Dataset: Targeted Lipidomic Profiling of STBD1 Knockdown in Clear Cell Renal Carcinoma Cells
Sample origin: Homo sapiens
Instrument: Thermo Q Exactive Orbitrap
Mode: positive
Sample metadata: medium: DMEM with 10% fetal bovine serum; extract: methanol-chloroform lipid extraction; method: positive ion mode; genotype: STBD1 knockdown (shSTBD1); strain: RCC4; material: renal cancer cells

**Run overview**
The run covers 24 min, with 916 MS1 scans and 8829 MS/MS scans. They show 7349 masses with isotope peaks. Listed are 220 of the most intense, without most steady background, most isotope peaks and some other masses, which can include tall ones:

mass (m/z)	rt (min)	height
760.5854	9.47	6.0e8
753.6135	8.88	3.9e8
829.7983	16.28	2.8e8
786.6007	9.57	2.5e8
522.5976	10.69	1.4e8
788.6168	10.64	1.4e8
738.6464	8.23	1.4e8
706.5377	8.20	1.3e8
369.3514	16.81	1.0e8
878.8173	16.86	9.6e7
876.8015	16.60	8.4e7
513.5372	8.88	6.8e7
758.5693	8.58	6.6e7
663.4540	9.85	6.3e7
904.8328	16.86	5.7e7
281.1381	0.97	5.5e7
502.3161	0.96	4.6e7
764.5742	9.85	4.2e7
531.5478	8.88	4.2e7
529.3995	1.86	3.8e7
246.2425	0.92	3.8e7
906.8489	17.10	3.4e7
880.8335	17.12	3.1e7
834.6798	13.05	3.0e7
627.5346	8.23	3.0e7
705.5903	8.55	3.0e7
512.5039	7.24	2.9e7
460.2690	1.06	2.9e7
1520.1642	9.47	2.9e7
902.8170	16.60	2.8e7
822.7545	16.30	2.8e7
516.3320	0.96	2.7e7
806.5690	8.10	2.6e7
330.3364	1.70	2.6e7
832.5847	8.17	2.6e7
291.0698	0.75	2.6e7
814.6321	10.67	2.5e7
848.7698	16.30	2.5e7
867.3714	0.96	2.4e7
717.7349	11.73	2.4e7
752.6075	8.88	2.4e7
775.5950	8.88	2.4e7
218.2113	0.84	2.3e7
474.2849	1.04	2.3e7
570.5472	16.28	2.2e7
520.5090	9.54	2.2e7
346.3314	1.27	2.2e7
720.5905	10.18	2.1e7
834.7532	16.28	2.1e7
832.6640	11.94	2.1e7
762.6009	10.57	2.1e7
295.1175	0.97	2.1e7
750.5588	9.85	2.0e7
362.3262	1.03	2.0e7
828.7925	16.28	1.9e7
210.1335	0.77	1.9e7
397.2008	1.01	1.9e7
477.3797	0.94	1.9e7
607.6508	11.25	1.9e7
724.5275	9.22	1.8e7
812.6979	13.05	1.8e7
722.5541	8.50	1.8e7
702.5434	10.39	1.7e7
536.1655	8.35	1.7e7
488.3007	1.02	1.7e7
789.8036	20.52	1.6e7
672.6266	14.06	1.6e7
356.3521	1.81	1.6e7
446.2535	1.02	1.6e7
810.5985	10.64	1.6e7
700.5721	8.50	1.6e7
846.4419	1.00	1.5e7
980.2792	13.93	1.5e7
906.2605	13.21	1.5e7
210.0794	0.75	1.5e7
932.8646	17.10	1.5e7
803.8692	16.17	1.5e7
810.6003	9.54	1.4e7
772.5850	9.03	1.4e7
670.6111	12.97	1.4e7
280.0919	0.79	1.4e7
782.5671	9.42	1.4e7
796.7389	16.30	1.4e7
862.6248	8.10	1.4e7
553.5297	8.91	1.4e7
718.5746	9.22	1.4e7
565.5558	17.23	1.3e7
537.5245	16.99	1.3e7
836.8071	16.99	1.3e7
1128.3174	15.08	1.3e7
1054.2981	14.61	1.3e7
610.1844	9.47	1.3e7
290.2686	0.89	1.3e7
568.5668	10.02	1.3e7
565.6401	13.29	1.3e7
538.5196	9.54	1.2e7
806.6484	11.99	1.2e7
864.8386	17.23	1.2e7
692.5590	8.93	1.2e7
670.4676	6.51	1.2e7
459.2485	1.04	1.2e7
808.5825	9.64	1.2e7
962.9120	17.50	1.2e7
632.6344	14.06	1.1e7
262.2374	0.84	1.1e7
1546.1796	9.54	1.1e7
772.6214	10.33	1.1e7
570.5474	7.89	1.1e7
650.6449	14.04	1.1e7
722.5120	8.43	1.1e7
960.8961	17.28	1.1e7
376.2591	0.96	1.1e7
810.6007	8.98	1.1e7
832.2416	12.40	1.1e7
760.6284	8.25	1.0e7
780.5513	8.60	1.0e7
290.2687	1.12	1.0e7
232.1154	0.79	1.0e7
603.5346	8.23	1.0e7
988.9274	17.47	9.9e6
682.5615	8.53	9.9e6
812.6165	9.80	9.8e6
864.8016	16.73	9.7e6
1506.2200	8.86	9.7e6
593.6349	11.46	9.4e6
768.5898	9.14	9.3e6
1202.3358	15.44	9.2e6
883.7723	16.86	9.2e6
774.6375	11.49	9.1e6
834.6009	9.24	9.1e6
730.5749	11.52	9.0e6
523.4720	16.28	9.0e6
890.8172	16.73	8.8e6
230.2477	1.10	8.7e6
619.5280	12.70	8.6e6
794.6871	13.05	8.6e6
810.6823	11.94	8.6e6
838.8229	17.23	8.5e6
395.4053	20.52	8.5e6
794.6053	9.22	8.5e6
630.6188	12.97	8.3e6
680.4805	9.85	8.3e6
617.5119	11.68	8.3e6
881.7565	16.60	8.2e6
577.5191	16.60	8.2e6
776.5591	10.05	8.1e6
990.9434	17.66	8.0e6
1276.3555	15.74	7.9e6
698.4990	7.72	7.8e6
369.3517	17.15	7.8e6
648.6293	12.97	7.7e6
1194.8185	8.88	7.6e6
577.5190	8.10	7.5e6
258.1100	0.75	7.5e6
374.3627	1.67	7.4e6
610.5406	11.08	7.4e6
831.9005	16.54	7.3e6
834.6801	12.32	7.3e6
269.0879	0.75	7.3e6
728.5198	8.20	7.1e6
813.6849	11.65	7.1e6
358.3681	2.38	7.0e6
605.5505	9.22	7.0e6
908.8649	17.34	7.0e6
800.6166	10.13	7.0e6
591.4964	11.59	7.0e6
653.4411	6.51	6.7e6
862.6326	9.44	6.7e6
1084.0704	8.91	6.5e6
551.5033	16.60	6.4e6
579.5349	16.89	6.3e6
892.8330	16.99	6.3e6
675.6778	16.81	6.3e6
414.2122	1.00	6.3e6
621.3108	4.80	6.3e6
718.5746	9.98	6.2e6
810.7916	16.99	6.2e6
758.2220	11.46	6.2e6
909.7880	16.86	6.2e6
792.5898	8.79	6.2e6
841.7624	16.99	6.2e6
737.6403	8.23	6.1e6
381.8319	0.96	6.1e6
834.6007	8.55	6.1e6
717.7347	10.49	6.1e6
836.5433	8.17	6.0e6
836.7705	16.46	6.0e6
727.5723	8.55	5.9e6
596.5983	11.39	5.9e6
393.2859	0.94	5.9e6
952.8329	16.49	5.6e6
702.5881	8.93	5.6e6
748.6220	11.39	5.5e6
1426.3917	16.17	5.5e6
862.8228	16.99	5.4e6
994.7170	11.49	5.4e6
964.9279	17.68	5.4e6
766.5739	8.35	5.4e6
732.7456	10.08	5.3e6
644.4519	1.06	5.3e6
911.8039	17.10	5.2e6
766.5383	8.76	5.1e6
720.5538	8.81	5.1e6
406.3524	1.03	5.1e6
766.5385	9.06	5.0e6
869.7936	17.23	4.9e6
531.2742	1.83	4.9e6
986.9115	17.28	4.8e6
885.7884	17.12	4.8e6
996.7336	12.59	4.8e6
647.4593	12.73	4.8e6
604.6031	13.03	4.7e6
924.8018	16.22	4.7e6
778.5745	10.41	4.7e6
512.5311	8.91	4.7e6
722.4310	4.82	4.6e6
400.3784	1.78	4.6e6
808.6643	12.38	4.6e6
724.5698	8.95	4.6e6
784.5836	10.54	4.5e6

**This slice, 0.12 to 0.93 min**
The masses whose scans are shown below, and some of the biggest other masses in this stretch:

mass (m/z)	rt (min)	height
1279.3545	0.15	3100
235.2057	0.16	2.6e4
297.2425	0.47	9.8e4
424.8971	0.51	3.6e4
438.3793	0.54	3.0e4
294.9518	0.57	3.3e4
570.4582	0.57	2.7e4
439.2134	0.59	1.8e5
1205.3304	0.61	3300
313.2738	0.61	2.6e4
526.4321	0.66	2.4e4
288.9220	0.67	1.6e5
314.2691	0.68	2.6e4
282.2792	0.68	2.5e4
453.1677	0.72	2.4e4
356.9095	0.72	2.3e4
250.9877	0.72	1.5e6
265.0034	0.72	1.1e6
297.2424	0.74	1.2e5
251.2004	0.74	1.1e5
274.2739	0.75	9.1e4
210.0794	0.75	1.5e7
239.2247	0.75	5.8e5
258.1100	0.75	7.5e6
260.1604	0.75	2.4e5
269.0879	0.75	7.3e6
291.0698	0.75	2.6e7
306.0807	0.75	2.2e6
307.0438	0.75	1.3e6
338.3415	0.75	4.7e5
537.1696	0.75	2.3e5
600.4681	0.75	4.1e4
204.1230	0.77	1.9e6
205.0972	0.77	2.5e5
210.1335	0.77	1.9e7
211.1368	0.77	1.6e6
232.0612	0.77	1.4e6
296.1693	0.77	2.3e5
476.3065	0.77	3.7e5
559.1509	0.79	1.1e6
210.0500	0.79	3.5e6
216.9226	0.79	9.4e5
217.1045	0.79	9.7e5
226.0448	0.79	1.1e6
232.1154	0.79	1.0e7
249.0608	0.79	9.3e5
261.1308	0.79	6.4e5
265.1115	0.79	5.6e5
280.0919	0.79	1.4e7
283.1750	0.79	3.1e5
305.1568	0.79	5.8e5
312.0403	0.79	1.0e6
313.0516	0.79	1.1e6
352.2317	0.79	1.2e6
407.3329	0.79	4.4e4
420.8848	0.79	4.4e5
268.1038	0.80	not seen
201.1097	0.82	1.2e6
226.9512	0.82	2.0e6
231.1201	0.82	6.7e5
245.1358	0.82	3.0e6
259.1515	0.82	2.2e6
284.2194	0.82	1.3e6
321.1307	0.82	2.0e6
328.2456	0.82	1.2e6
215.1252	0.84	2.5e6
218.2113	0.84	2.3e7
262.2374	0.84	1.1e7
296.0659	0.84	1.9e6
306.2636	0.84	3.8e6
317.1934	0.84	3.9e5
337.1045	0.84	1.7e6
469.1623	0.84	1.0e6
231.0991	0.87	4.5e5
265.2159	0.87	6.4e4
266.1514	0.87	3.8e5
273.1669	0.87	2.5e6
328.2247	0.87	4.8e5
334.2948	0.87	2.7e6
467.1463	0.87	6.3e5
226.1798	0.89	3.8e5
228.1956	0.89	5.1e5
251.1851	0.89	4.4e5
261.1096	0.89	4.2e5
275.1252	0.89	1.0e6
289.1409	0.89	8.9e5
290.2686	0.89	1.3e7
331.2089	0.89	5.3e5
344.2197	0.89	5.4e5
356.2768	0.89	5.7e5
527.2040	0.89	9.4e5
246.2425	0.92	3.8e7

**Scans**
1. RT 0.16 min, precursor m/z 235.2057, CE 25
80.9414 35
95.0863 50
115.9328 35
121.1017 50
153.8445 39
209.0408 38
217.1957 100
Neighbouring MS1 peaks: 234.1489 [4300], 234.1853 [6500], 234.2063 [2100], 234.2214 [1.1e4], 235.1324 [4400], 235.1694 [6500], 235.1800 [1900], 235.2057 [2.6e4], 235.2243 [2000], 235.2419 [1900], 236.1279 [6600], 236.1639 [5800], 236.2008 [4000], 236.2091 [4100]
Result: Ion formula C16H27O+; adduct and structure open. Estimated probability 0.91.
Chance of each structure for C16H26O [M+H]+:
  C=C1C2CC(CC2C2CCCC(O)C2)C1(C)C, p=0.17
  7-tert-butyl-1-ethenyl-2-oxadispiro[2.0.54.23]undecane, C=CC1OC12CCC21CCC(C(C)(C)C)CC1, p=0.06
  3-(1-adamantyl)-2,2-dimethylcyclobutan-1-ol, CC1(C)C(O)CC1C12CC3CC(CC(C3)C1)C2, p=0.05
  CC(O)C1CC2CC1C1C3CC(C(C)C3C)C21, p=0.04
  something else, p=0.68
Annotated peaks:
  217.1957 C16H25+ loss of H2O
  121.1017 C9H13+
  95.0863 C7H11+

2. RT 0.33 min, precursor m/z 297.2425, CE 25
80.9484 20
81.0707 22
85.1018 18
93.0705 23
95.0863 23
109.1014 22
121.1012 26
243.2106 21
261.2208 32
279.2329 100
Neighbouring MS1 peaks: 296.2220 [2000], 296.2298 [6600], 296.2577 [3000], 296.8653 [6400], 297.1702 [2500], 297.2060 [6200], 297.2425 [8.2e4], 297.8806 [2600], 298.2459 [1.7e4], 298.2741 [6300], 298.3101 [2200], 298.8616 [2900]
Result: Ion formula C18H33O3+; adduct and structure open. Estimated probability 1.00.
Annotated peaks:
  279.2329 C18H31O2+ loss of H2O
  121.1012 C9H13+
  109.1014 C8H13+
  95.0863 C7H11+
  93.0705 C7H9+
  85.1018 C6H13+
  81.0707 C6H9+

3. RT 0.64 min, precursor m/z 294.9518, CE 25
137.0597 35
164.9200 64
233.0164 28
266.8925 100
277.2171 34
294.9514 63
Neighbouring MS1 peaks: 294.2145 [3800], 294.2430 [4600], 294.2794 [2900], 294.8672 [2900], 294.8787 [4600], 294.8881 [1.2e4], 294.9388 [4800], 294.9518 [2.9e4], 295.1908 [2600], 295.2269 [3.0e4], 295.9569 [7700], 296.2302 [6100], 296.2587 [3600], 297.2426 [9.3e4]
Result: Likely inorganic or metal-containing ion. A better scan would help confirm this. Estimated probability 0.78. The spectrum may be mixed.

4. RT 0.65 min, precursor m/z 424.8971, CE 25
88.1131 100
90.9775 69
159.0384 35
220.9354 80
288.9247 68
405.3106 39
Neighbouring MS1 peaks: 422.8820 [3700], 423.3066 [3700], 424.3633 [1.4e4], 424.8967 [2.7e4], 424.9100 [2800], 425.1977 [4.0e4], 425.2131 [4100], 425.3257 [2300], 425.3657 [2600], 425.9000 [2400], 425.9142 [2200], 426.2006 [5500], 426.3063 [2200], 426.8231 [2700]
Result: Likely inorganic or metal-containing ion. Estimated probability 0.80. The spectrum may be mixed.

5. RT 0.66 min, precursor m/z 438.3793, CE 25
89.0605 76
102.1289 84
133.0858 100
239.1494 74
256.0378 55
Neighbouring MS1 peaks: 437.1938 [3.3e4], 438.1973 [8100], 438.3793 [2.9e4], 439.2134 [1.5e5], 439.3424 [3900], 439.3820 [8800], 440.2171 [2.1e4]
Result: Ion formula probably C23H52NO6+. Estimated probability 0.75.
Annotated peaks:
  239.1494 C10H23O6+

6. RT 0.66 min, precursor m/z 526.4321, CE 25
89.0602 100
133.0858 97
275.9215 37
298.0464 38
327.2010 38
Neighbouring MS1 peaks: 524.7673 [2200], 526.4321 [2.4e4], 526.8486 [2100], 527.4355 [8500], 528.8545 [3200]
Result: Ion formula probably C27H60NO8+. A better scan would help confirm this. Estimated probability 0.73.

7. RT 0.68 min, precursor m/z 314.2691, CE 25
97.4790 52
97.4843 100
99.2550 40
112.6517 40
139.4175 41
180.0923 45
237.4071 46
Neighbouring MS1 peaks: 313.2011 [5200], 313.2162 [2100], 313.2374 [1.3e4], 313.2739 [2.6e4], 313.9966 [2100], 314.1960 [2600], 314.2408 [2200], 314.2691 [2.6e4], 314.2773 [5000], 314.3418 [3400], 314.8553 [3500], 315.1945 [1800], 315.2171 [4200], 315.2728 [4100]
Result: Ion formula C18H36NO3+; adduct and structure open. Another ion of the same compound would help confirm this. Much of the strong signal is not assigned to this ion.

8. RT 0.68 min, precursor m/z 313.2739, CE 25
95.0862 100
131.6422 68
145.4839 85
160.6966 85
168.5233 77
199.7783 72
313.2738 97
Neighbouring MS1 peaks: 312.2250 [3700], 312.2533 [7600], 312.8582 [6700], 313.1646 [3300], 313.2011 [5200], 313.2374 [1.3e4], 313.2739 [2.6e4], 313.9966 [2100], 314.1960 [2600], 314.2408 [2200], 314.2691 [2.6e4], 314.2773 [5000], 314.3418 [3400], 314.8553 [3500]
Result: Ion formula probably C19H37O3+. A better scan would help confirm this. Much of the strong signal is not assigned to this ion. The spectrum may be mixed.

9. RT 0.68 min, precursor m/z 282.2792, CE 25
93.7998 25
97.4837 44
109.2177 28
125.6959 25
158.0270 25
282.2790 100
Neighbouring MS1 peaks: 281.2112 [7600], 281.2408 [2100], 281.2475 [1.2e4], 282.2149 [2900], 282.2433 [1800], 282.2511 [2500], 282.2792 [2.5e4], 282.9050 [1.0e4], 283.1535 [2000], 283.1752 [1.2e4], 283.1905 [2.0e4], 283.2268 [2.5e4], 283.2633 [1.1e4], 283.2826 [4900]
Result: Ion formula probably C18H36NO+. A better scan would help confirm this. Much of the strong signal is not assigned to this ion.

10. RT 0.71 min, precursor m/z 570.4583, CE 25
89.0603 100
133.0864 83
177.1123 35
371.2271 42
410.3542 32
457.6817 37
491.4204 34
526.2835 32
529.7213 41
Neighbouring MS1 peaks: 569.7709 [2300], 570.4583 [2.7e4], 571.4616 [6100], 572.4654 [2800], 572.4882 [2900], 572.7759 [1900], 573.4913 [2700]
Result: Ion formula probably C29H64NO9+. A better scan would help confirm this. Estimated probability 0.85.
Annotated peaks:
  177.1123 C8H17O4+
  133.0864 C6H13O3+
  89.0603 C4H9O2+

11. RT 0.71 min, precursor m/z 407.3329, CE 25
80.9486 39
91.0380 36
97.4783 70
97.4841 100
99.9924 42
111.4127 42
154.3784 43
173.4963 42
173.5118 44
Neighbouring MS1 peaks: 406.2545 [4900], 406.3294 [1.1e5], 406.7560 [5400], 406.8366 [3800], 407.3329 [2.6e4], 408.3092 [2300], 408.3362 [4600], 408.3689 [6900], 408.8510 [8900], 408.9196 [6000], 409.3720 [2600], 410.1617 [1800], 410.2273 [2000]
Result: Ion formula probably C23H45NNaO3+. What was isolated is the M+1 isotope of that ion.

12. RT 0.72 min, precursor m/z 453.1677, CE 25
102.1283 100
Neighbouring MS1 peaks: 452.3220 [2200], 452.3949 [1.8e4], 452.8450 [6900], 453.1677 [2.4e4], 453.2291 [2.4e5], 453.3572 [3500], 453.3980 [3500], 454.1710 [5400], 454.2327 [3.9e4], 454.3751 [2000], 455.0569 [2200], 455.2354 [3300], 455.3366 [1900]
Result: Ion formula C24H30KO6+; adduct and structure open. Another ion of the same compound would help confirm this. Much of the strong signal is not assigned to this ion. The spectrum may be mixed.

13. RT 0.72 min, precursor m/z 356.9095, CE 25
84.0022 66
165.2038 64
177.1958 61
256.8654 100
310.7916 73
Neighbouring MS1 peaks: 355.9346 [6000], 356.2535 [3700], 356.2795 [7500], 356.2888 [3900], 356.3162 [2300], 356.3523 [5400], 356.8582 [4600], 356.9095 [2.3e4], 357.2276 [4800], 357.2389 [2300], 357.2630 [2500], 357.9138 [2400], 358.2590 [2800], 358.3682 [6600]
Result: Likely inorganic or metal-containing ion. A better scan would help confirm this. Estimated probability 0.78.

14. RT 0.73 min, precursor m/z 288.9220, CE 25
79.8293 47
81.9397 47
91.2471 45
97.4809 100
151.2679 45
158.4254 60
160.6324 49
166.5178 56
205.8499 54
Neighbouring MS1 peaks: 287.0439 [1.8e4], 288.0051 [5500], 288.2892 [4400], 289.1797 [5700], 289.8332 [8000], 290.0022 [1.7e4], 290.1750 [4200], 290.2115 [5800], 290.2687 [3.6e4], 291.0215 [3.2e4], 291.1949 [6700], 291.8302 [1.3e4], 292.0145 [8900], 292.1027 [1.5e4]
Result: Likely inorganic or metal-containing ion. A better scan would help confirm this. Estimated probability 0.78.

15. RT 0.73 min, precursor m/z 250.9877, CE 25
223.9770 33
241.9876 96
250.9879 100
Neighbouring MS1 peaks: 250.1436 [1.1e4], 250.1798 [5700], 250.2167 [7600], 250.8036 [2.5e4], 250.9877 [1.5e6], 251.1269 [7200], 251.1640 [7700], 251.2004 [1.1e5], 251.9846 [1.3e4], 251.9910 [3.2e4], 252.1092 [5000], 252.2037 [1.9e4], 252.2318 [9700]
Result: Likely inorganic or metal-containing ion. A better scan would help confirm this. Estimated probability 0.78.

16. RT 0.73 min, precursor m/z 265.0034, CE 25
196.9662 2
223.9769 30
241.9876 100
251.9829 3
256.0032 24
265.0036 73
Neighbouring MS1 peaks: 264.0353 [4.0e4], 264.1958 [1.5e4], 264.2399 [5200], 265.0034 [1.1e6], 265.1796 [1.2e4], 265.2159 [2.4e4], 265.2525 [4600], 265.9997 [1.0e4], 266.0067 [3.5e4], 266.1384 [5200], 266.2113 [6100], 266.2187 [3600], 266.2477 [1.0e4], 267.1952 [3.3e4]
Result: Probably not a sample metabolite as such: iron adduct ion, FeC10H11NO4+. Estimated probability 0.57.

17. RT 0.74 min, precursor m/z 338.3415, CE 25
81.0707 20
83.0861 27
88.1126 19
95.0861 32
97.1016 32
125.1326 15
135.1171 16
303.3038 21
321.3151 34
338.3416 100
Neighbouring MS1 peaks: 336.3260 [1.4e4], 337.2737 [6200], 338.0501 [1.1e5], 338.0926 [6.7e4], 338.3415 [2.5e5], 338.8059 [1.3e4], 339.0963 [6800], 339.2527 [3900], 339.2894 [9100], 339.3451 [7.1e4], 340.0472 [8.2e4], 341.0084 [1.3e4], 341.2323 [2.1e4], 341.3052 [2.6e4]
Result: Ion formula C22H44NO+; adduct and structure open. Estimated probability 1.00.
Annotated peaks:
  338.3416 C22H44NO+ (precursor)
  135.1171 C10H15+
  125.1326 C9H17+
  97.1016 C7H13+
  95.0861 C7H11+
  88.1126 C5H14N+
  83.0861 C6H11+
  81.0707 C6H9+

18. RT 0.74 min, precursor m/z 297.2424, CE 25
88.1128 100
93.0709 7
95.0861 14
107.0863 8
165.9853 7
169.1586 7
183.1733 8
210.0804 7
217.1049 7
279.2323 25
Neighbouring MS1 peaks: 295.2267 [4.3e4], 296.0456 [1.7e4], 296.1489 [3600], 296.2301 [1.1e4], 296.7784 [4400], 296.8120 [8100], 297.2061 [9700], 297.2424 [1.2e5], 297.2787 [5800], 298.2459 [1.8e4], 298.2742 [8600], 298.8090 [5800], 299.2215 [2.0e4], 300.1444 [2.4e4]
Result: Ion formula probably C18H33O3+. Much of the strong signal is not assigned to this ion.

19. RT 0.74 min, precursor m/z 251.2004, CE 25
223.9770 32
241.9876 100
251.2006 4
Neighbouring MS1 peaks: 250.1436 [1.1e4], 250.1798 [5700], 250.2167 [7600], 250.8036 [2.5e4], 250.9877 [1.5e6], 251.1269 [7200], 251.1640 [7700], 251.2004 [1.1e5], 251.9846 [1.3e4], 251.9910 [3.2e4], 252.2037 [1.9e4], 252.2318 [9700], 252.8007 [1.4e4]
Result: Ion formula probably C16H27O2+. A better scan would help confirm this. Much of the strong signal is not assigned to this ion. The spectrum may be mixed.

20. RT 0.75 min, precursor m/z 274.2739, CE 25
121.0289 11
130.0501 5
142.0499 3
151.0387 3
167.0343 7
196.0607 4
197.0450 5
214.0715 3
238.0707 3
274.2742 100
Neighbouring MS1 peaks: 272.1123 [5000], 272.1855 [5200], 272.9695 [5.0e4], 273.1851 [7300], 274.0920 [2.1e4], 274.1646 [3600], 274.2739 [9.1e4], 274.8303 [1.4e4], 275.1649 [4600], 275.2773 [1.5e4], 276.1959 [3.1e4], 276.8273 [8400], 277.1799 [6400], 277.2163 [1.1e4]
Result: Ion formula probably C16H36NO2+. A better scan would help confirm this.

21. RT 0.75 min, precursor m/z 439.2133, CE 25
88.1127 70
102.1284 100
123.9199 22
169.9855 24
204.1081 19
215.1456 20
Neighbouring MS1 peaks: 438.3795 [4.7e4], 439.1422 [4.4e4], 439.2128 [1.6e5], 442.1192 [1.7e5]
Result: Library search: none. No formula scored well. Small ions: 102.1284 C6H16N+, 88.1127 C5H14N+.

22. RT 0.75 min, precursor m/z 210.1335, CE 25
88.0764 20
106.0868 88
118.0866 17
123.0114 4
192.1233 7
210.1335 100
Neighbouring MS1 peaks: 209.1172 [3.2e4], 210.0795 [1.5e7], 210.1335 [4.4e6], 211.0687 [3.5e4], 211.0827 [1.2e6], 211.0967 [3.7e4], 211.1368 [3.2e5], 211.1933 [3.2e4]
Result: [M+H]+ of C8H19NO5; best candidate, uncertain: bis-tris, OCCN(CCO)C(CO)(CO)CO. Estimated probability 0.66. The spectrum may be mixed.
Chance of each structure for C8H19NO5 [M+H]+:
  bis-tris, OCCN(CCO)C(CO)(CO)CO, p=0.66
  something else, p=0.34
Annotated peaks:
  210.1335 C8H20NO5+ (precursor)
  192.1233 C8H18NO4+ loss of H2O
  118.0866 C5H12NO2+ loss of C3H8O3
  106.0868 C4H12NO2+
  88.0764 C4H10NO+

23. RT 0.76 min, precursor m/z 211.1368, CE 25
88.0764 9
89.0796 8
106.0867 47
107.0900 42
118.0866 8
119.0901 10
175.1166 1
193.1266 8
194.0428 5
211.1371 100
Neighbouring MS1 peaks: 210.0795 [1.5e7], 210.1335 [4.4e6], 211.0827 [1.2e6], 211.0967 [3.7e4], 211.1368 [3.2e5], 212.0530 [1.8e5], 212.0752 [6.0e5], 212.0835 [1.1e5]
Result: Ion formula C8H20NO5+; adduct and structure open. What was isolated is the M+1 isotope of that ion. The spectrum may be mixed.

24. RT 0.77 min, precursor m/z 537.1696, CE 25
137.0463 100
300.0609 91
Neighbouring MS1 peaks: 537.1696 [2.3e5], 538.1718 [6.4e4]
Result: [2M+H]+ of C10H12N4O5; a weak lead is Inosine, O=c1nc[nH]c2c1ncn2C1OC(CO)C(O)C1O or something close to it. Another ion of the same compound would help confirm this. Estimated probability 0.52.
Annotated peaks:
  137.0463 C5H5N4O+

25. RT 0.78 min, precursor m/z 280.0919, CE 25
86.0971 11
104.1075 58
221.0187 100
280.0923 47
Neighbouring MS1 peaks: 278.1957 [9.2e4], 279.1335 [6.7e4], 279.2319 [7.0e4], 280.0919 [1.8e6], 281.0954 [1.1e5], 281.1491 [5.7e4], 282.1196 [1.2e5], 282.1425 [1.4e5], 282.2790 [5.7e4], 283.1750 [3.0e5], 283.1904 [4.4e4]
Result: [M+Na]+ of C8H20NO6P: Glycero-3-phosphocholine, C[N+](C)(C)CCOP(=O)([O-])OCC(O)CO. Estimated probability 0.98.
Chance of each structure for C8H20NO6P [M+Na]+:
  Glycero-3-phosphocholine, C[N+](C)(C)CCOP(=O)([O-])OCC(O)CO, p=0.98
  something else, p=0.02
Annotated peaks:
  280.0923 C8H20NNaO6P+ (precursor)
  221.0187 C5H11NaO6P+ from *CCOP(=O)([O-])OCC(O)CO
  104.1075 C5H14NO+ choline
  86.0971 C5H12N+

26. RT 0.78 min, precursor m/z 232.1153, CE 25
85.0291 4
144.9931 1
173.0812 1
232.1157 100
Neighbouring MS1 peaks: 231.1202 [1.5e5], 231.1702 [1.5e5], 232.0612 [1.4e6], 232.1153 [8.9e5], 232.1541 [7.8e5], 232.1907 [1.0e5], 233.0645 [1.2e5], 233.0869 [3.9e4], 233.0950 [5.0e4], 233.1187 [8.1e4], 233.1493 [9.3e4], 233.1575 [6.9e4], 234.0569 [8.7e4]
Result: Comes out with scan 22, and the two masses fit one molecule, C8H19NO5, as [M+H]+ there and [M+Na]+ here. [M+Na]+ of C8H19NO5; best candidate, uncertain: bis-tris, OCCN(CCO)C(CO)(CO)CO. Estimated probability 0.62. Likely class: Organonitrogen compounds. Another ion of the same compound would help confirm this. The spectrum may be mixed.
Annotated peaks:
  232.1157 C8H19NNaO5+ (precursor)
  173.0812 C8H13O4+
  85.0291 C4H5O2+

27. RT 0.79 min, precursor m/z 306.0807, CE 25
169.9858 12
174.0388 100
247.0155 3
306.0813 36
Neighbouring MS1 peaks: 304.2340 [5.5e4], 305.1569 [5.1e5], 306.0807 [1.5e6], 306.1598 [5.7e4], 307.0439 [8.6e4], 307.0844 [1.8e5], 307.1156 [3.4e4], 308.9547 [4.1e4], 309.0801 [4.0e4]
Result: [M+Na]+ of C10H13N5O5; a weak lead is Guanosine, Nc1nc2c(ncn2C2OC(CO)C(O)C2O)c(=O)[nH]1 or something close to it. Estimated probability 0.52.
Chance of each structure for C10H13N5O5 [M+Na]+:
  Guanosine, Nc1nc2c(ncn2C2OC(CO)C(O)C2O)c(=O)[nH]1, p=0.28
  something else, p=0.72

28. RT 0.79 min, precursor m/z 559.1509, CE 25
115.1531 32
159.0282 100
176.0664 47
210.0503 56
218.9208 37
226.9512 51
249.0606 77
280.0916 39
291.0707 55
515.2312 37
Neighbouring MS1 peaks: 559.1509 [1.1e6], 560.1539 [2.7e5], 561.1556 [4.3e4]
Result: [2M+Na]+ of C10H12N4O5; a weak lead is Inosine, O=c1nc[nH]c2c1ncn2C1OC(CO)C(O)C1O or something close to it. Another ion of the same compound would help confirm this. Estimated probability 0.54.
Annotated peaks:
  280.0916 C10H15N3NaO5+
  249.0606 C8H10N4NaO4+
  159.0282 C5H4N4NaO+

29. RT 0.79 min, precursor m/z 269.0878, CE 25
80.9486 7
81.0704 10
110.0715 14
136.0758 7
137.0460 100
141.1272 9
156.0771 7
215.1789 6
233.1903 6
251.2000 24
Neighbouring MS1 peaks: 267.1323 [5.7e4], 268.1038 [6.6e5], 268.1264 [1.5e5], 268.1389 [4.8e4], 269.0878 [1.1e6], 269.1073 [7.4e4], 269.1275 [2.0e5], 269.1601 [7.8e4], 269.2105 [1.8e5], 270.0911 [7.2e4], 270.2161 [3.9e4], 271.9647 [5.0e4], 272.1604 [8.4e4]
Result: Appears at about the same time as scan 24, and together they fit one molecule, C10H12N4O5, as [2M+H]+ there and [M+H]+ here. [M+H]+ of C10H12N4O5; a weak lead is Inosine, O=c1nc[nH]c2c1ncn2C1OC(CO)C(O)C1O or something close to it. A better scan would help confirm this. Estimated probability 0.59.
Chance of each structure for C10H12N4O5 [M+H]+:
  Inosine, O=c1nc[nH]c2c1ncn2C1OC(CO)C(O)C1O, p=0.47
  Allopurinol riboside, OCC1OC(n2ncc3c(O)ncnc32)C(O)C1O, p=0.17
  something else, p=0.36
Annotated peaks:
  156.0771 C6H10N3O2+
  137.0460 C5H5N4O+
  136.0758 C8H10NO+
  110.0715 C5H8N3+
  81.0704 C6H9+

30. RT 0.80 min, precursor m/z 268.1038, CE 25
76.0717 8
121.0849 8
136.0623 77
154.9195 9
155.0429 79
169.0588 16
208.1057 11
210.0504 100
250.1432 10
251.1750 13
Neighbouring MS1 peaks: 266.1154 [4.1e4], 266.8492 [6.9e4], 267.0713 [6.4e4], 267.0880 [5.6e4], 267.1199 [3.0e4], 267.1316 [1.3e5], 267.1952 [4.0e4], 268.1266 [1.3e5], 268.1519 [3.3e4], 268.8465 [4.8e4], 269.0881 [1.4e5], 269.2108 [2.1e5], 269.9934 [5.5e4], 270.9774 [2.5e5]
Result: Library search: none. No formula scored well. Mass differences fit C5H8O4 to 136.0623. Small ions: 136.0623 C5H6N5+. Possible markers: 136.0623 (protonated adenine).

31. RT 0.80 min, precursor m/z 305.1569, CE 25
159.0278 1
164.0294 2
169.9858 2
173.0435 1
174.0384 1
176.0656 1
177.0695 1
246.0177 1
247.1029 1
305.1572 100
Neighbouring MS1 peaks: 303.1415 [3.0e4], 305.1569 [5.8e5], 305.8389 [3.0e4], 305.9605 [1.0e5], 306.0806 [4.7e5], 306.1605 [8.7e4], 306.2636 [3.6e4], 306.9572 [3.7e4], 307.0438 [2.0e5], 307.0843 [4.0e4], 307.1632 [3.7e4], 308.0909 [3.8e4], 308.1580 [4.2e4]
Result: Ion formula C12H26NaO7+; adduct and structure open. Another ion of the same compound would help confirm this.

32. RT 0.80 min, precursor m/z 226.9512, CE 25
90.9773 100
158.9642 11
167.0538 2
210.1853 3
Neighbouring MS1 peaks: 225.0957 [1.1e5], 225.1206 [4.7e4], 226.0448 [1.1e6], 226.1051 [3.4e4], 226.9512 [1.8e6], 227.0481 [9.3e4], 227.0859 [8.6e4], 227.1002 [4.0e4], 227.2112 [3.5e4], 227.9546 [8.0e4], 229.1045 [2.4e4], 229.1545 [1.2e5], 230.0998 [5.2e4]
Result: Likely salt cluster ion. Estimated probability 0.97.

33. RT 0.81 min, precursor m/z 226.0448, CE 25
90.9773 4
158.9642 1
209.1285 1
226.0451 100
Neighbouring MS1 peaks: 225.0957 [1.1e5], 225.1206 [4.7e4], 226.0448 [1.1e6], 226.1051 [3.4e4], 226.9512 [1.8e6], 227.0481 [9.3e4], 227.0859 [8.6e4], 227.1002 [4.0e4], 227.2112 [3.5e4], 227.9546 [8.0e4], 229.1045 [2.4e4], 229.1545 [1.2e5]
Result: Likely inorganic or metal-containing ion. A better scan would help confirm this. Estimated probability 0.78.

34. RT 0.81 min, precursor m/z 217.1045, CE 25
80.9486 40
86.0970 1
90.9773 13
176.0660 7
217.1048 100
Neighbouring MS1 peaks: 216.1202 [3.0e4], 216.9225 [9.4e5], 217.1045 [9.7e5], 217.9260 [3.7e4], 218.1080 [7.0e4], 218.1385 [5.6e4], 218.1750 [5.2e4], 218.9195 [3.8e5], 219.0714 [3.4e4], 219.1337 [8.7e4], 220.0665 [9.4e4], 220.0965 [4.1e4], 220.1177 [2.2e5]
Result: Likely inorganic or metal-containing ion. A better scan would help confirm this. Estimated probability 0.78.

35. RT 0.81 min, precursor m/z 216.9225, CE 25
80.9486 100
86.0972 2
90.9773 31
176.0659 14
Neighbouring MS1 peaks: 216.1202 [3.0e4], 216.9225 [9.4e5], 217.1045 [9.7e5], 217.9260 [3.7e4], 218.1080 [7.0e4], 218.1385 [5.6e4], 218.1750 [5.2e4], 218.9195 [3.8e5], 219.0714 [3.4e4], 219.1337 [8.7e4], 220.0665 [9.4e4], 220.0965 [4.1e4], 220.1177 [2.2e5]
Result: Probably not a sample metabolite as such: salt cluster ion, C2H2O4ClNa4+. Estimated probability 0.97. The spectrum may be mixed.

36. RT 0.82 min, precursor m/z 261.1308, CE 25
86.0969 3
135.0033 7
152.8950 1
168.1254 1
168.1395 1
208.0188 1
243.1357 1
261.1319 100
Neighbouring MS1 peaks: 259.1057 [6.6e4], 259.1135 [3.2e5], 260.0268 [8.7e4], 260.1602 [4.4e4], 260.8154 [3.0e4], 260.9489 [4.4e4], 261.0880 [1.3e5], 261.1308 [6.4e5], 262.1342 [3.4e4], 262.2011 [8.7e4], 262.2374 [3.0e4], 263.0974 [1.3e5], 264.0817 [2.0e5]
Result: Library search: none. No formula scored well. Small ions: 86.0969 C5H12N+. Possible markers: 86.0969 (leucine or isoleucine immonium).

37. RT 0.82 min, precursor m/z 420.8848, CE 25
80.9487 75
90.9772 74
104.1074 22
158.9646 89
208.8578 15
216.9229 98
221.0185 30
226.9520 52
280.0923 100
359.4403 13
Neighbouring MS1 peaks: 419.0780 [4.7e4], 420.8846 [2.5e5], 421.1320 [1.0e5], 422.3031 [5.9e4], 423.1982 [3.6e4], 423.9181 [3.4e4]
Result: Likely inorganic or metal-containing ion. Estimated probability 0.80.

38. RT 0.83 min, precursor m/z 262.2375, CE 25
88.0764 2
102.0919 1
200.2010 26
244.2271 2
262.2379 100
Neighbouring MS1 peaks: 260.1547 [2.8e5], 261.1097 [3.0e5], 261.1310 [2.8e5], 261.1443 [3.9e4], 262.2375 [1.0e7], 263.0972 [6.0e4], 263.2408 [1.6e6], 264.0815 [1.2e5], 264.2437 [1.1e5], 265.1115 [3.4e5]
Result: [M+H]+ of C14H31NO3; best candidate, uncertain: 2-[2-(2-hydroxyethoxy)ethyl-octylamino]ethanol, CCCCCCCCN(CCO)CCOCCO. Estimated probability 0.69. Likely class: Organonitrogen compounds.
Chance of each structure for C14H31NO3 [M+H]+:
  2-[2-(2-hydroxyethoxy)ethyl-octylamino]ethanol, CCCCCCCCN(CCO)CCOCCO, p=0.69
  something else, p=0.31
Annotated peaks:
  262.2379 C14H32NO3+ (precursor)
  200.2010 C12H26NO+ loss of C2H6O2
  102.0919 C5H12NO+
  88.0764 C4H10NO+

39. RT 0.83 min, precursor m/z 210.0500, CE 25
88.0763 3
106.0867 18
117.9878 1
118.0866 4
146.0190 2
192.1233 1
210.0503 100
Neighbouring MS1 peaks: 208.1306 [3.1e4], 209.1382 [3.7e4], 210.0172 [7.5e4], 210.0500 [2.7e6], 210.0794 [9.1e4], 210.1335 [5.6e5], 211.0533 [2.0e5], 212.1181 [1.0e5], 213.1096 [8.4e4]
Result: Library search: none. No formula scored well.

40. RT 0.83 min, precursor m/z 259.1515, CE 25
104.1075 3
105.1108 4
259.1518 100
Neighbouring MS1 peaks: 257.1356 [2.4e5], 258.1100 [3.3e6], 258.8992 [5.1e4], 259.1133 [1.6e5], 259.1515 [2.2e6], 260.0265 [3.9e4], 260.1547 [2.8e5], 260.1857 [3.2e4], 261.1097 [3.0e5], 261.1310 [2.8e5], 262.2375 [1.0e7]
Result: Ion formula C11H24NaO5+; adduct and structure open. Another ion of the same compound would help confirm this.

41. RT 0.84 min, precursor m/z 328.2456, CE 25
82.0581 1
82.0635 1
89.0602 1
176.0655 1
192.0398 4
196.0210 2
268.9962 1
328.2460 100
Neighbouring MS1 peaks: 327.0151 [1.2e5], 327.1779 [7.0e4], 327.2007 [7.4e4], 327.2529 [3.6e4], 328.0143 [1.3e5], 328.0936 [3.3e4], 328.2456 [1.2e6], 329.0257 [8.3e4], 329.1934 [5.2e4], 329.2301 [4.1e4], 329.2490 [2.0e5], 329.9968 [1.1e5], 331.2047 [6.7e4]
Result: Ion formula probably C16H35NNaO4+. Another ion of the same compound would help confirm this.

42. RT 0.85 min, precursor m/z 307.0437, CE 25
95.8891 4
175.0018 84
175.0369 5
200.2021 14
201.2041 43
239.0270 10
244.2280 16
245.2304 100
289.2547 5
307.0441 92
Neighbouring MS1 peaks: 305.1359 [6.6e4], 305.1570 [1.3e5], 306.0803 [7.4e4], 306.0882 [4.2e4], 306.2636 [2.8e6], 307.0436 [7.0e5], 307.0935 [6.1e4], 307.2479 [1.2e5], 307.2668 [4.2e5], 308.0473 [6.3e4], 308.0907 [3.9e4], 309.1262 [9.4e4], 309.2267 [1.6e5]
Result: Ion formula probably C10H12KN4O5+. Another ion of the same compound would help confirm this.

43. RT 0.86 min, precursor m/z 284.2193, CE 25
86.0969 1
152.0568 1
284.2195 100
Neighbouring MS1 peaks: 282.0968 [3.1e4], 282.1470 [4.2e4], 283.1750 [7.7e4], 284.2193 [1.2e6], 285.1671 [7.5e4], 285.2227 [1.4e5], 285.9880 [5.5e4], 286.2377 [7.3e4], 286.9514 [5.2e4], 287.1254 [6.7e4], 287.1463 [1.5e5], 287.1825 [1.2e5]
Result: Elutes with scan 38, and the two masses fit one molecule, C14H31NO3, as [M+H]+ there and [M+Na]+ here. That would make the ion C14H31NNaO3+.

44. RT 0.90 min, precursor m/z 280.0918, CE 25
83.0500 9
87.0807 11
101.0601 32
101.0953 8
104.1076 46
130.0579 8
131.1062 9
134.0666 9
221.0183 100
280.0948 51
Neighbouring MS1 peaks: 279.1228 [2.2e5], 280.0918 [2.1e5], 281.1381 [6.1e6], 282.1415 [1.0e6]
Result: [M+Na]+ of C8H20NO6P; best candidate, uncertain: Glycero-3-phosphocholine, C[N+](C)(C)CCOP(=O)([O-])OCC(O)CO.

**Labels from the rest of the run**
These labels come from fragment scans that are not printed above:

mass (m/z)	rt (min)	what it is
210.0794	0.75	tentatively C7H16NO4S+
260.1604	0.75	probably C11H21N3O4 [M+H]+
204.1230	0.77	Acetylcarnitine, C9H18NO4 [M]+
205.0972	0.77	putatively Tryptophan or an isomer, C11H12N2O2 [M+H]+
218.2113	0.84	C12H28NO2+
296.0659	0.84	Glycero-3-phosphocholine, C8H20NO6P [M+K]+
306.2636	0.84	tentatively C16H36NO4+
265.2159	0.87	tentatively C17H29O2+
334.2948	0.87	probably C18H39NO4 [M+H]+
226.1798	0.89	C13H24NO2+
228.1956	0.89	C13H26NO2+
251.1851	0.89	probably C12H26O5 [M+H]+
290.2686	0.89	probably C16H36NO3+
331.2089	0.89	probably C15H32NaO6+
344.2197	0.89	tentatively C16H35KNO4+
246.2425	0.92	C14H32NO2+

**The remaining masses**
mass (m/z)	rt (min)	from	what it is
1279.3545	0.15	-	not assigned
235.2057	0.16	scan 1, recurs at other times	C16H27O+ (perhaps background, or a peak's tail)
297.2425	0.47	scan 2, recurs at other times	C18H33O3+ (perhaps background, or a peak's tail)
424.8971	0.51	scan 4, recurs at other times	probably an inorganic or metal-containing ion (perhaps background, or a peak's tail)
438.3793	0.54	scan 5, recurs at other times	tentatively C23H52NO6+ (perhaps background, or a peak's tail)
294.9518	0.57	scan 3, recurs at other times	probably an inorganic or metal-containing ion (perhaps background, or a peak's tail)
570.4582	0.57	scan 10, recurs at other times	tentatively C29H64NO9+ (perhaps background, or a peak's tail)
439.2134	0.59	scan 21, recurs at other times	not assigned (perhaps background, or a peak's tail)
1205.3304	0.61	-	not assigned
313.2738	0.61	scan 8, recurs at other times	tentatively C19H37O3+ (the spectrum may be mixed) (perhaps background, or a peak's tail)
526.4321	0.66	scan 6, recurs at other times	tentatively C27H60NO8+ (perhaps background, or a peak's tail)
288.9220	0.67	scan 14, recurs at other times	probably an inorganic or metal-containing ion (perhaps background, or a peak's tail)
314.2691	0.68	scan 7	probably C18H36NO3+ (the spectrum may be mixed)
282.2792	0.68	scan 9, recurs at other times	tentatively C18H36NO+ (the spectrum may be mixed) (perhaps background, or a peak's tail)
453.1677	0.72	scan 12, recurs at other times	probably C24H30KO6+ (the spectrum may be mixed) (perhaps background, or a peak's tail)
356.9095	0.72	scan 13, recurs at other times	probably an inorganic or metal-containing ion (perhaps background, or a peak's tail)
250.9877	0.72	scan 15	probably an inorganic or metal-containing ion
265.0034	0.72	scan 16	probably an iron adduct ion
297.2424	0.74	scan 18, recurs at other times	tentatively C18H33O3+ (the spectrum may be mixed) (perhaps background, or a peak's tail)
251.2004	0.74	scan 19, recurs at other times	tentatively C16H27O2+ (the spectrum may be mixed) (perhaps background, or a peak's tail)
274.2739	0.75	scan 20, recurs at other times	tentatively C16H36NO2+ (perhaps background, or a peak's tail)
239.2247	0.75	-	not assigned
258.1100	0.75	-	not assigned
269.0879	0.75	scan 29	tentatively Inosine or an isomer, C10H12N4O5 [M+H]+
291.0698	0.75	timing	probably [M+Na]+ of the molecule that gives 269.0879 (tentatively Inosine or an isomer)
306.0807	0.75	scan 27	tentatively Guanosine or an isomer, C10H13N5O5 [M+Na]+
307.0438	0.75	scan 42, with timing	probably [M+K]+ of the molecule that gives 269.0879 (tentatively Inosine or an isomer)
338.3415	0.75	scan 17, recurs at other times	C22H44NO+ (perhaps background, or a peak's tail)
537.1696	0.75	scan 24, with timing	probably [2M+H]+ of the molecule that gives 269.0879 (tentatively Inosine or an isomer)
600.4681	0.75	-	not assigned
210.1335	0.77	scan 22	tentatively bis-tris, C8H19NO5 [M+H]+ (the spectrum may be mixed), usually a lab contaminant
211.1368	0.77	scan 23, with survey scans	probably an isotope peak of 210.1335
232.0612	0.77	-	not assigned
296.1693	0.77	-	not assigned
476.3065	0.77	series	likely an ethoxylated polymer, one of a series 44.026 Da apart in neutral mass
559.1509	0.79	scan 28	tentatively Inosine or an isomer, C10H12N4O5 [2M+Na]+
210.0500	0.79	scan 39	not assigned
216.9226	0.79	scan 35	probably a salt cluster ion
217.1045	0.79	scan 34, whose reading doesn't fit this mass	likely an ethoxylated polymer, one of a series 44.026 Da apart in neutral mass
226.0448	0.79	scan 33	probably an inorganic or metal-containing ion
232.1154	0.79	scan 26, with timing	probably [M+Na]+ of the molecule that gives 210.1335 (tentatively bis-tris), usually a lab contaminant
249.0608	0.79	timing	probably [M+2Na-H]+ of the molecule that gives 205.0972 (putatively Tryptophan or an isomer)
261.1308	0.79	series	likely an ethoxylated polymer, one of a series 44.026 Da apart in neutral mass
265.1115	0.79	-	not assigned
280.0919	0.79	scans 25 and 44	Glycero-3-phosphocholine, C8H20NO6P [M+Na]+
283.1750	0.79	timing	probably [M+H]+ of the molecule that gives 305.1568 (C12H26O7), in a PEG-type series, so probably a contaminant
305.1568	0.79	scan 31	probably C12H26NaO7+, which with 283.1750 and 321.1307 fits [M+Na]+ of C12H26O7, in a PEG-type series, so probably a contaminant
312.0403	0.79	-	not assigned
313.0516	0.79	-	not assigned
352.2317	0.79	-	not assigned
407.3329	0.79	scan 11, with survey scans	probably an isotope peak of 406.3291
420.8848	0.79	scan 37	probably an inorganic or metal-containing ion
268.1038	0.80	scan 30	not assigned
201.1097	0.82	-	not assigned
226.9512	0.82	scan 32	probably a salt cluster ion
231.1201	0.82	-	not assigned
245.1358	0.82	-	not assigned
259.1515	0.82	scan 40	probably C11H24NaO5+
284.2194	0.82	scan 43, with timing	probably [M+Na]+ of the molecule that gives 262.2374 (C14H31NO3), usually a lab contaminant
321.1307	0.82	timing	probably [M+K]+ of the molecule that gives 305.1568 (C12H26O7), in a PEG-type series, so probably a contaminant
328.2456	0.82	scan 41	tentatively C16H35NNaO4+
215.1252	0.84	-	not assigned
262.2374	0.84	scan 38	tentatively 2-[2-(2-hydroxyethoxy)ethyl-octylamino]ethanol, C14H31NO3 [M+H]+, usually a lab contaminant
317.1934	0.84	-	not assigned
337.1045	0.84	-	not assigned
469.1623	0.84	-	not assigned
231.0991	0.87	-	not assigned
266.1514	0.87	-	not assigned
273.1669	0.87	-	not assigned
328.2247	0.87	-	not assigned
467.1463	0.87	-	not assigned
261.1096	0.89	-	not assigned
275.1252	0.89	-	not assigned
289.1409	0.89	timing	probably [M+K]+ of the molecule that gives 251.1851 (C12H26O5)
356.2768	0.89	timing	probably [M+Na]+ of the molecule that gives 334.2948 (C18H39NO4)
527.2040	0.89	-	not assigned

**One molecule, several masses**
- At 0.75 min, 4 masses probably come from one molecule, tentatively Inosine or an isomer (C10H12N4O5): 269.0879 [M+H]+, 291.0698 [M+Na]+, 307.0438 [M+K]+ and 537.1696 [2M+H]+.
- At 0.77 min, 2 masses probably come from one molecule, putatively Tryptophan or an isomer (C11H12N2O2): 205.0972 [M+H]+ and 249.0608 [M+2Na-H]+.
- At 0.77 min, 2 masses probably come from one molecule, tentatively bis-tris (C8H19NO5), usually a lab contaminant: 210.1335 [M+H]+ and 232.1154 [M+Na]+.
- At 0.79 min, 3 masses probably come from one molecule, C12H26O7, in a PEG-type series, so probably a contaminant: 305.1568 [M+Na]+, 283.1750 [M+H]+ and 321.1307 [M+K]+.
- At 0.84 min, 2 masses probably come from one molecule, tentatively 2-[2-(2-hydroxyethoxy)ethyl-octylamino]ethanol (C14H31NO3), usually a lab contaminant: 262.2374 [M+H]+ and 284.2194 [M+Na]+.
- At 0.87 min, 2 masses probably come from one molecule, C18H39NO4: 334.2948 [M+H]+ and 356.2768 [M+Na]+.
- At 0.89 min, 2 masses probably come from one molecule, C12H26O5: 251.1851 [M+H]+ and 289.1409 [M+K]+.